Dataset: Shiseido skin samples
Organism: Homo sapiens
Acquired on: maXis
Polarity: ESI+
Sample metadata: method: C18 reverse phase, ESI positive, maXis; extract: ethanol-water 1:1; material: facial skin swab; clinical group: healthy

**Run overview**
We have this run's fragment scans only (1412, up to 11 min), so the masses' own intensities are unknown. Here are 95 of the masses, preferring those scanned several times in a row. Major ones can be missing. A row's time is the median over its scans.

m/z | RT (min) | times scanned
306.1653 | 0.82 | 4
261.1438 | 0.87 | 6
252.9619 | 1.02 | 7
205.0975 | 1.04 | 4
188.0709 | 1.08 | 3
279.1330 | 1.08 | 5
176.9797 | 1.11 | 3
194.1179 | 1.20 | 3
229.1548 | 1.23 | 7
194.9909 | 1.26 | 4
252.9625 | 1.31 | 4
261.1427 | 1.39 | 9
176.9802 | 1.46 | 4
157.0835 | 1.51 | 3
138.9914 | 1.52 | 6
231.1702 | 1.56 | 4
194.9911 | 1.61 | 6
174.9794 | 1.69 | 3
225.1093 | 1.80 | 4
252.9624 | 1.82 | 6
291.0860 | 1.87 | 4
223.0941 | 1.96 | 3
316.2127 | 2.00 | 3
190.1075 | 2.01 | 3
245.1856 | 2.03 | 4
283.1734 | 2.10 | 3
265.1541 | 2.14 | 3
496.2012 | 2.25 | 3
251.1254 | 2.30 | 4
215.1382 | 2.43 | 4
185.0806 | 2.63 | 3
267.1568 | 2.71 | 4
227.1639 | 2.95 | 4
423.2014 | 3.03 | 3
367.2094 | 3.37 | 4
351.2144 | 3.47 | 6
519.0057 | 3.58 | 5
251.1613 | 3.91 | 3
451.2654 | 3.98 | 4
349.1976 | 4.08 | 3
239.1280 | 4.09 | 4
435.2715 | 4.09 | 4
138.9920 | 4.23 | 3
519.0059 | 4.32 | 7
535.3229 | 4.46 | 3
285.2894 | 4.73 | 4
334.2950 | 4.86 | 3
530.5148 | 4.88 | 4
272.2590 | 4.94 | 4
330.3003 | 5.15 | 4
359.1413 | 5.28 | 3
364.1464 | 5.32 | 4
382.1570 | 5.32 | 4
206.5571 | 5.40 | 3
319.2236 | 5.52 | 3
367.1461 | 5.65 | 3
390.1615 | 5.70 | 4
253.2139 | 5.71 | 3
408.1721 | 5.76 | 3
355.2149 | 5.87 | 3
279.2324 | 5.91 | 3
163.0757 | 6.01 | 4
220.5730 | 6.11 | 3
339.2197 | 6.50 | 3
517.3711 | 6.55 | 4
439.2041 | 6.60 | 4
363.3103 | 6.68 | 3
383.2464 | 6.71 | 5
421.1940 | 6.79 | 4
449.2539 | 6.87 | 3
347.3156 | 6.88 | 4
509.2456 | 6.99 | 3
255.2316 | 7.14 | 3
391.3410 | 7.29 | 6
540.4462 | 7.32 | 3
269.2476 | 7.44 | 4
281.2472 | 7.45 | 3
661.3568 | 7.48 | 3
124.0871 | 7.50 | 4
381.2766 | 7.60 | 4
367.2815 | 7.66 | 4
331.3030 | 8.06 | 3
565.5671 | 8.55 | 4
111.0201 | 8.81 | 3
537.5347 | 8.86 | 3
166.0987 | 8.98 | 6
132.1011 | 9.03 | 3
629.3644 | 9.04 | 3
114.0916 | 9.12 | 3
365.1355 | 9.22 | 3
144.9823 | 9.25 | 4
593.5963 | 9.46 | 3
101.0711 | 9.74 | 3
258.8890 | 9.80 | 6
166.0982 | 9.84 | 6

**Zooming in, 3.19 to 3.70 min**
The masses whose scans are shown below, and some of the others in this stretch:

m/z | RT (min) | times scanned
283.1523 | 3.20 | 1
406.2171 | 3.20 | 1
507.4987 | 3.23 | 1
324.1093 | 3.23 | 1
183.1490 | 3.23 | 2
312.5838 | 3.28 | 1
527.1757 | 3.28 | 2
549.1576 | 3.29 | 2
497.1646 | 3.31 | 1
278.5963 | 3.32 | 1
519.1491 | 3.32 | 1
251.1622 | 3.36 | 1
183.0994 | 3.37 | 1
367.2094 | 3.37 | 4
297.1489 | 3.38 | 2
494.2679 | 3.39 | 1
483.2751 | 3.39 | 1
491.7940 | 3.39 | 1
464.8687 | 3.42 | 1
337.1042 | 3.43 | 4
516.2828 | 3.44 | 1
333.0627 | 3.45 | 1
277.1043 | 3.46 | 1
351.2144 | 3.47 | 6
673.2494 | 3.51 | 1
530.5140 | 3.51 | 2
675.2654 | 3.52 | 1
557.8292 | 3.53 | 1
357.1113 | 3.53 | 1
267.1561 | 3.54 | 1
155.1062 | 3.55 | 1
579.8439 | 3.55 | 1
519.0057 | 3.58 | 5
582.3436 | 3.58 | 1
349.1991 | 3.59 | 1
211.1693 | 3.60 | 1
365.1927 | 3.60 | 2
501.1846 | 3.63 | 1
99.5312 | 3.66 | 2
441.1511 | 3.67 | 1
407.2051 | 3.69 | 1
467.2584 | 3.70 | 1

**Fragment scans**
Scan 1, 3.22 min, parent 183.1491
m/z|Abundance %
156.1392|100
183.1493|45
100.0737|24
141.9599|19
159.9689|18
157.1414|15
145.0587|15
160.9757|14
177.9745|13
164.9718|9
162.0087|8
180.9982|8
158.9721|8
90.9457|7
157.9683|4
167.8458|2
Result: Ion formula C10H19N2O+; adduct and structure open. A better scan would help confirm this.

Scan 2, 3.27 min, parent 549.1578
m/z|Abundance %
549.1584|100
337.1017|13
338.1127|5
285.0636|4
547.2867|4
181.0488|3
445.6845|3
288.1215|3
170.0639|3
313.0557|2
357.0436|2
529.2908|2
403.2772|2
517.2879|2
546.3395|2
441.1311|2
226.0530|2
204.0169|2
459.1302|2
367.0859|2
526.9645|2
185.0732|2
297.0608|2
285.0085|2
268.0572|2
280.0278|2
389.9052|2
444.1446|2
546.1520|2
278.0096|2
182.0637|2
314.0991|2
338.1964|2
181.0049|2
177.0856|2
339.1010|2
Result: C24H30NaO13+; most likely C24H30O13 as [M+Na]+. No structure assigned. This ion alone may not settle the call.
Annotated peaks:
  285.0636 = C12H13O8+
  549.1584 = C24H30NaO13+ precursor

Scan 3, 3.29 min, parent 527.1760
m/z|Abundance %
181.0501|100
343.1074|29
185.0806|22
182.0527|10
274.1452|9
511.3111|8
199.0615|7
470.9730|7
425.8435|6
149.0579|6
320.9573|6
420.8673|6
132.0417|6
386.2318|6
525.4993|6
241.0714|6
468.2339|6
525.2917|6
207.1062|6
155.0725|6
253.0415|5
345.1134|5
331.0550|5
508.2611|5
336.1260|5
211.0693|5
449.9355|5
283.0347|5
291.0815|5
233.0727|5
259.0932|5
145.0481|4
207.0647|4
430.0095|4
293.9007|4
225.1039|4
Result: Elutes with scan 2, and the two masses fit one molecule, C24H30O13, as [M+Na]+ there and [M+H]+ here. That would make the ion C24H31O13+.
Chance of each structure for C24H30O13 [M+H]+:
  COc1cc(C(=O)OCC2OC(Oc3cc(OC)c(OC)c(OC)c3)C(O)C(O)C2O)cc(OC)c1O, p=20%
  other, p=80%
Annotated peaks:
  145.0481 = C6H9O4+
  181.0501 = C9H9O4+
  185.0806 = C9H13O4+
  199.0615 = C9H11O5+
  207.0647 = C11H11O4+
  241.0714 = C11H13O6+

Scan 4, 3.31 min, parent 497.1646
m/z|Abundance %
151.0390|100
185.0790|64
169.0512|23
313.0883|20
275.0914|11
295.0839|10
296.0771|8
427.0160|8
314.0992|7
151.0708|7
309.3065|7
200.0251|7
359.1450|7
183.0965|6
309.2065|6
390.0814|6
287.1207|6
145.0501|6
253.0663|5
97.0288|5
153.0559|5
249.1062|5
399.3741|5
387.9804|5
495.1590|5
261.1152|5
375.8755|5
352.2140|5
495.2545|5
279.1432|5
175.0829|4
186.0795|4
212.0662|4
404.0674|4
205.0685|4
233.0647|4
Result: [M+H]+ of C23H28O12; a weak lead is COc1cc(C(=O)OCC2OC(Oc3cc(OC)c(OC)c(OC)c3)C(O)C(O)C2O)ccc1O or something close to it. Class: Tannins.
Chance of each structure for C23H28O12 [M+H]+:
  COc1cc(C(=O)OCC2OC(Oc3cc(OC)c(OC)c(OC)c3)C(O)C(O)C2O)ccc1O, p=44%
  other, p=56%
Annotated peaks:
  97.0288 = C5H5O2+
  145.0501 = C6H9O4+
  151.0390 = C8H7O3+
  153.0559 = C8H9O3+
  169.0512 = C8H9O4+
  185.0790 = C9H13O4+
  205.0685 = C8H13O6+
  233.0647 = C9H13O7+
  261.1152 = C15H17O4+
  275.0914 = C15H15O5+
  279.1432 = C12H23O7+
  295.0839 = C14H15O7+

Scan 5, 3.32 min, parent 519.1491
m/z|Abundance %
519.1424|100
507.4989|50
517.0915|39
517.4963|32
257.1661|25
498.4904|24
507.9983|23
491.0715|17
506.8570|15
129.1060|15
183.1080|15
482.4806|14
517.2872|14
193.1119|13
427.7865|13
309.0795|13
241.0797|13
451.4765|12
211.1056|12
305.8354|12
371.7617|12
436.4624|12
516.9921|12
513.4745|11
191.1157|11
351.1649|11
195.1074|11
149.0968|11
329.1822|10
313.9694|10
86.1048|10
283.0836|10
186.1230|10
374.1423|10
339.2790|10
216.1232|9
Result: Elutes with scan 4, and the two masses fit one molecule, C23H28O12, as [M+H]+ there and [M+Na]+ here. That would make the ion C23H28NaO12+.

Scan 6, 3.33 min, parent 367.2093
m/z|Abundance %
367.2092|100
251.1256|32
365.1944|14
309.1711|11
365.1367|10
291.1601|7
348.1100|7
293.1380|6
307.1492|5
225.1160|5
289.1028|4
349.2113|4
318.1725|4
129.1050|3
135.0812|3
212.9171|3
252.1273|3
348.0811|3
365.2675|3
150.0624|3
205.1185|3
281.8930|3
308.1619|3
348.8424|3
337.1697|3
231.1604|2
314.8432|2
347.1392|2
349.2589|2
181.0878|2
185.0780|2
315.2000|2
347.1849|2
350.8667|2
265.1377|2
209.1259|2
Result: Ion formula probably C18H32NaO6+. This ion alone may not settle the call.

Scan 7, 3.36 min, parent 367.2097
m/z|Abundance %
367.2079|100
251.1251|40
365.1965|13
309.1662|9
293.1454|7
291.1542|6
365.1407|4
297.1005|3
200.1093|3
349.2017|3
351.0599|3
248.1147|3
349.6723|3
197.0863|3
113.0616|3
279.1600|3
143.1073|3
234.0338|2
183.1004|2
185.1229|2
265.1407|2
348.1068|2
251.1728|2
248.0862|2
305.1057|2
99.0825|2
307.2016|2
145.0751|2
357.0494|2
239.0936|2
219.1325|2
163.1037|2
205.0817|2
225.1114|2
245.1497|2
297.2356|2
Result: Small ions: 113.0616 C6H9O2+. Ranked ion formulas (unconfirmed): C15H31N2O8+, score 0.17.

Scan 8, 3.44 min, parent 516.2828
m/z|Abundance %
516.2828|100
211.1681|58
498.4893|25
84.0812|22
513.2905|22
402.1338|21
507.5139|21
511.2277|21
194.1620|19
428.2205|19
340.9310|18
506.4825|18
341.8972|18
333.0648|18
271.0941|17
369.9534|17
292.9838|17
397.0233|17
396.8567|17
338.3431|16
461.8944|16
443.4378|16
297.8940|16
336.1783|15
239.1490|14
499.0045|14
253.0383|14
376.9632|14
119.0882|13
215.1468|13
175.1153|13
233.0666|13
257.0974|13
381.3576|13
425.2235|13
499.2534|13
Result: Precursor loses NH3 to 499.2534, C3H9NO2 to 425.2235. Small ions: 84.0812 C5H10N+. Possible markers: 84.0812 (lysine or pipecolate immonium).

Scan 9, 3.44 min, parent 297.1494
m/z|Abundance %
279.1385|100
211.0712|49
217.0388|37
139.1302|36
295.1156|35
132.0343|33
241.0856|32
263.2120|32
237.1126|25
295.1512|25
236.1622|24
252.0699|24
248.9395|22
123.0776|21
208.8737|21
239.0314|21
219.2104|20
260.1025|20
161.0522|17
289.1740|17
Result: Ion formula probably C19H21O3+. A better scan would help confirm this. Some main peaks are unassigned, so the spectrum may be mixed.

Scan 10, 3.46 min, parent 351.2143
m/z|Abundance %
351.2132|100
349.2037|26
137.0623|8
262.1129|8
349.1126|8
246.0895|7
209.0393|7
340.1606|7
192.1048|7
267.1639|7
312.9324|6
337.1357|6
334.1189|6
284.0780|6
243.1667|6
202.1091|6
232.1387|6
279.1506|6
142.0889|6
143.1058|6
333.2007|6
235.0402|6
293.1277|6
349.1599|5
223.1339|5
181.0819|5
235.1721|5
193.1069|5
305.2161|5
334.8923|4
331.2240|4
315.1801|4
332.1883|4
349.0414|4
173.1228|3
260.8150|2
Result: Ion formula probably C18H32NaO5+. This spectrum alone may not be enough to confirm it.

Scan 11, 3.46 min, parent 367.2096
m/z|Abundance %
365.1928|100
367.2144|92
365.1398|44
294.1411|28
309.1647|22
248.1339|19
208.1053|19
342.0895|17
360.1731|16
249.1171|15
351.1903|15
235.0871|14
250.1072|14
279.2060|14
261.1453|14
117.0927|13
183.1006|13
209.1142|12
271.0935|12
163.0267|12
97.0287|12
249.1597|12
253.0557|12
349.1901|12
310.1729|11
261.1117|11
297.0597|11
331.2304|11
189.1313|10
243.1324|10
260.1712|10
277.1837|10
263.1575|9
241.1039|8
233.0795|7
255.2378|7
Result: Precursor loses HCl to 331.2304. Small ions: 117.0927 C6H13O2+.

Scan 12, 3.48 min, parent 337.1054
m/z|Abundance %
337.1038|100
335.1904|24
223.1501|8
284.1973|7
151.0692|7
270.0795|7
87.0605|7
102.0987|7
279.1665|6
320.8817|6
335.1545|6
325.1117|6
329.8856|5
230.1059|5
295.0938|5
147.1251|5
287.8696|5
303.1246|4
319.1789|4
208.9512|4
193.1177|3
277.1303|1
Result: Precursor loses C2H2O to 295.0938. Small ions: 147.1251 C5H15N4O+.

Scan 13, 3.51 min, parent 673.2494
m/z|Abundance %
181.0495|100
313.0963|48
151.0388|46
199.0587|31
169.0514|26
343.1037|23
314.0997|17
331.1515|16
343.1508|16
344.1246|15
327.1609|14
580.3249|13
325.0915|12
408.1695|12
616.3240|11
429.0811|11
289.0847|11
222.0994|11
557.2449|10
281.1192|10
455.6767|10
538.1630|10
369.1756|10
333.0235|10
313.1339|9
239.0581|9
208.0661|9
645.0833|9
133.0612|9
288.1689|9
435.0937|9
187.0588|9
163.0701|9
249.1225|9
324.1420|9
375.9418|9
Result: C34H41O14+; most likely C34H40O14 as [M+H]+. No structure assigned. Class: Tannins. A better scan would help confirm this.
Annotated peaks:
  151.0388 = C8H7O3+
  169.0514 = C8H9O4+
  181.0495 = C9H9O4+
  187.0588 = C8H11O5+
  199.0587 = C9H11O5+
  239.0581 = C11H11O6+
  281.1192 = C18H17O3+
  289.0847 = C19H13O3+
  325.0915 = C15H17O8+
  327.1609 = C20H23O4+
  333.0235 = C15H9O9+
  343.1037 = C15H19O9+
  369.1756 = C15H29O10+
  429.0811 = C21H17O10+
  435.0937 = C20H19O11+
  557.2449 = C30H37O10+

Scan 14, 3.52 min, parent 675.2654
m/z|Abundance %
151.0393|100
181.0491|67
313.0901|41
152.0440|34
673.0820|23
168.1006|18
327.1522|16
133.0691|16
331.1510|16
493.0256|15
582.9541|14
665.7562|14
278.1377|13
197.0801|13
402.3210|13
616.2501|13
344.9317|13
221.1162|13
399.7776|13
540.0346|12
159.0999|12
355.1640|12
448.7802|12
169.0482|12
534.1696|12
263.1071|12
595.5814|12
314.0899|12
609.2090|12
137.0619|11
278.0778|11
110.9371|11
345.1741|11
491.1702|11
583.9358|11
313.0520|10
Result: Ion formula probably C34H43O14+.
Chance of each structure for C34H42O14 [M+H]+:
  COc1cc(CC(CO)C(CO)Cc2ccc(OC3OC(COC(=O)c4ccc(O)c(OC)c4)C(O)C(O)C3O)c(OC)c2)ccc1O, p=14%
  other, p=86%
Annotated peaks:
  151.0393 = C8H7O3+
  159.0999 = C8H15O3+
  169.0482 = C8H9O4+
  181.0491 = C9H9O4+
  197.0801 = C10H13O4+
  221.1162 = C13H17O3+
  263.1071 = C18H15O2+
  313.0901 = C14H17O8+
  355.1640 = C14H27O10+

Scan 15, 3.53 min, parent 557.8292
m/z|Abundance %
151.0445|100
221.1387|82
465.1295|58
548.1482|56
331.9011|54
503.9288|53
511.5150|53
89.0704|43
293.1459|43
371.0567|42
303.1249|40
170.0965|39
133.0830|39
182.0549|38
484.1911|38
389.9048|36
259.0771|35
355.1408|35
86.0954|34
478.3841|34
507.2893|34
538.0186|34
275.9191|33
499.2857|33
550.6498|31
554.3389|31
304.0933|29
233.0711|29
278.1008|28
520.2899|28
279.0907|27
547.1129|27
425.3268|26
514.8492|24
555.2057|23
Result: Small ions: 89.0704 C3H9N2O+, 86.0954 C5H12N+. Possible markers: 86.0954 (leucine or isoleucine immonium).

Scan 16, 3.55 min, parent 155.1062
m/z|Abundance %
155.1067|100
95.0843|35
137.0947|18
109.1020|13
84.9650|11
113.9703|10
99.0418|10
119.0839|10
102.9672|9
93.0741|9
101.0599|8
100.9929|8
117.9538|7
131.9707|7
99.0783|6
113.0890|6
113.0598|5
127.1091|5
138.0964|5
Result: Ion formula C9H15O2+; adduct and structure open. A better scan would help confirm this.

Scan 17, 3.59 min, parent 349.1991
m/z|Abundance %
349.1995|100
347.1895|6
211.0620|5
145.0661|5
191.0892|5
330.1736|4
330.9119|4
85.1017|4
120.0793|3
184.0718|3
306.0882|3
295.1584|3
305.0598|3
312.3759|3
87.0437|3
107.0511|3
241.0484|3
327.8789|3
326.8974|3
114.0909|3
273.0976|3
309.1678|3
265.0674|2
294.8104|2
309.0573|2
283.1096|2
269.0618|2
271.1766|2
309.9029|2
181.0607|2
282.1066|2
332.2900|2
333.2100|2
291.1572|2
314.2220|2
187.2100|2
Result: Small ions: 87.0437 C4H7O2+, 85.1017 C6H13+.

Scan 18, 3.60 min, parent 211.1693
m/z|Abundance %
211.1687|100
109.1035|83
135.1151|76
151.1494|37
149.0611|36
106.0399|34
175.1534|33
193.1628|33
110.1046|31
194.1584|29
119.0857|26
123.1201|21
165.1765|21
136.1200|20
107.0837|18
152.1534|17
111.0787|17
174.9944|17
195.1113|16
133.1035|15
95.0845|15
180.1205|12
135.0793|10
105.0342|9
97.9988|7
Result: Precursor loses C2H4O2 to 151.1494. Small ions: 151.1494 C11H19+.

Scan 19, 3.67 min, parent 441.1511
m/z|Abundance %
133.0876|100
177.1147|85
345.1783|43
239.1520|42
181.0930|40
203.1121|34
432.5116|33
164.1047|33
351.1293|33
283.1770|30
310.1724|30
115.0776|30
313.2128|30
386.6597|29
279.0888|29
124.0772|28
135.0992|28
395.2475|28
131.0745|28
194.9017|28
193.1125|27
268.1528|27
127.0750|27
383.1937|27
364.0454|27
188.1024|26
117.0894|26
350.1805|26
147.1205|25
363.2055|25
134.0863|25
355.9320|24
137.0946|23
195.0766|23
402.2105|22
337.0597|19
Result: Ion formula probably C22H26NaO8+. This ion alone may not settle the call. Some main peaks are unassigned, so the spectrum may be mixed.

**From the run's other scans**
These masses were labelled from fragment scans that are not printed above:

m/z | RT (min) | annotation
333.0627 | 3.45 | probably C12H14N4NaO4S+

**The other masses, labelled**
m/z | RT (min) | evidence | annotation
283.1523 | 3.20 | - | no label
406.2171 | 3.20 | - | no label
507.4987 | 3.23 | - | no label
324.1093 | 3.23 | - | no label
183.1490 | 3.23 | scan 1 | probably C10H19N2O+
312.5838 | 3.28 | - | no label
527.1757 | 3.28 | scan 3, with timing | probably [M+H]+ of the molecule that gives 549.1576 (C24H30O13)
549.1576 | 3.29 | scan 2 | probably C24H30O13 [M+Na]+
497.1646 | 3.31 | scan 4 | tentatively COc1cc(C(=O)OCC2OC(Oc3cc(OC)c(OC)c(OC)c3)C(O)C(O)C2O)ccc1O or an isomer, C23H28O12 [M+H]+
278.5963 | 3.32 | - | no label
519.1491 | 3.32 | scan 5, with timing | probably [M+Na]+ of the molecule that gives 497.1646 (C23H28O12)
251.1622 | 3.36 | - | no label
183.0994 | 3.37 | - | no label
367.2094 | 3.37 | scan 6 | tentatively C18H32NaO6+
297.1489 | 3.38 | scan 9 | tentatively C19H21O3+ (the spectrum may be mixed)
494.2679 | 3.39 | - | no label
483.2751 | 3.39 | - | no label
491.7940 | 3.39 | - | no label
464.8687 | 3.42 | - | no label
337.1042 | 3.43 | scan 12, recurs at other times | no label (perhaps background, or a peak's tail)
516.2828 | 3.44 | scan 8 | no label
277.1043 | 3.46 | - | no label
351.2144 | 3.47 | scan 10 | tentatively C18H32NaO5+
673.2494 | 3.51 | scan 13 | probably C34H40O14 [M+H]+
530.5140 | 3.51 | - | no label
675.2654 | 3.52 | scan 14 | tentatively C34H43O14+
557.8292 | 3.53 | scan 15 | no label
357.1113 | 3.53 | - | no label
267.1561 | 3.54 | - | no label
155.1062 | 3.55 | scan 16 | probably C9H15O2+
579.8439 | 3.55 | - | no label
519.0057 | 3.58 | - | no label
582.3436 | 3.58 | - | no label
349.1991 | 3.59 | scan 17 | no label
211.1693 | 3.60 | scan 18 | no label
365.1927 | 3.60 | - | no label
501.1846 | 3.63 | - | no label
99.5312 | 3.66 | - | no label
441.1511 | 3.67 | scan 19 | tentatively C22H26NaO8+ (the spectrum may be mixed)
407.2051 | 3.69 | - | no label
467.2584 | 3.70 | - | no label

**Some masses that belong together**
- At 3.29 min, 2 masses probably come from one molecule, C24H30O13: 549.1576 [M+Na]+ and 527.1757 [M+H]+.
- At 3.31 min, 2 masses probably come from one molecule, tentatively COc1cc(C(=O)OCC2OC(Oc3cc(OC)c(OC)c(OC)c3)C(O)C(O)C2O)ccc1O or an isomer (C23H28O12): 497.1646 [M+H]+ and 519.1491 [M+Na]+.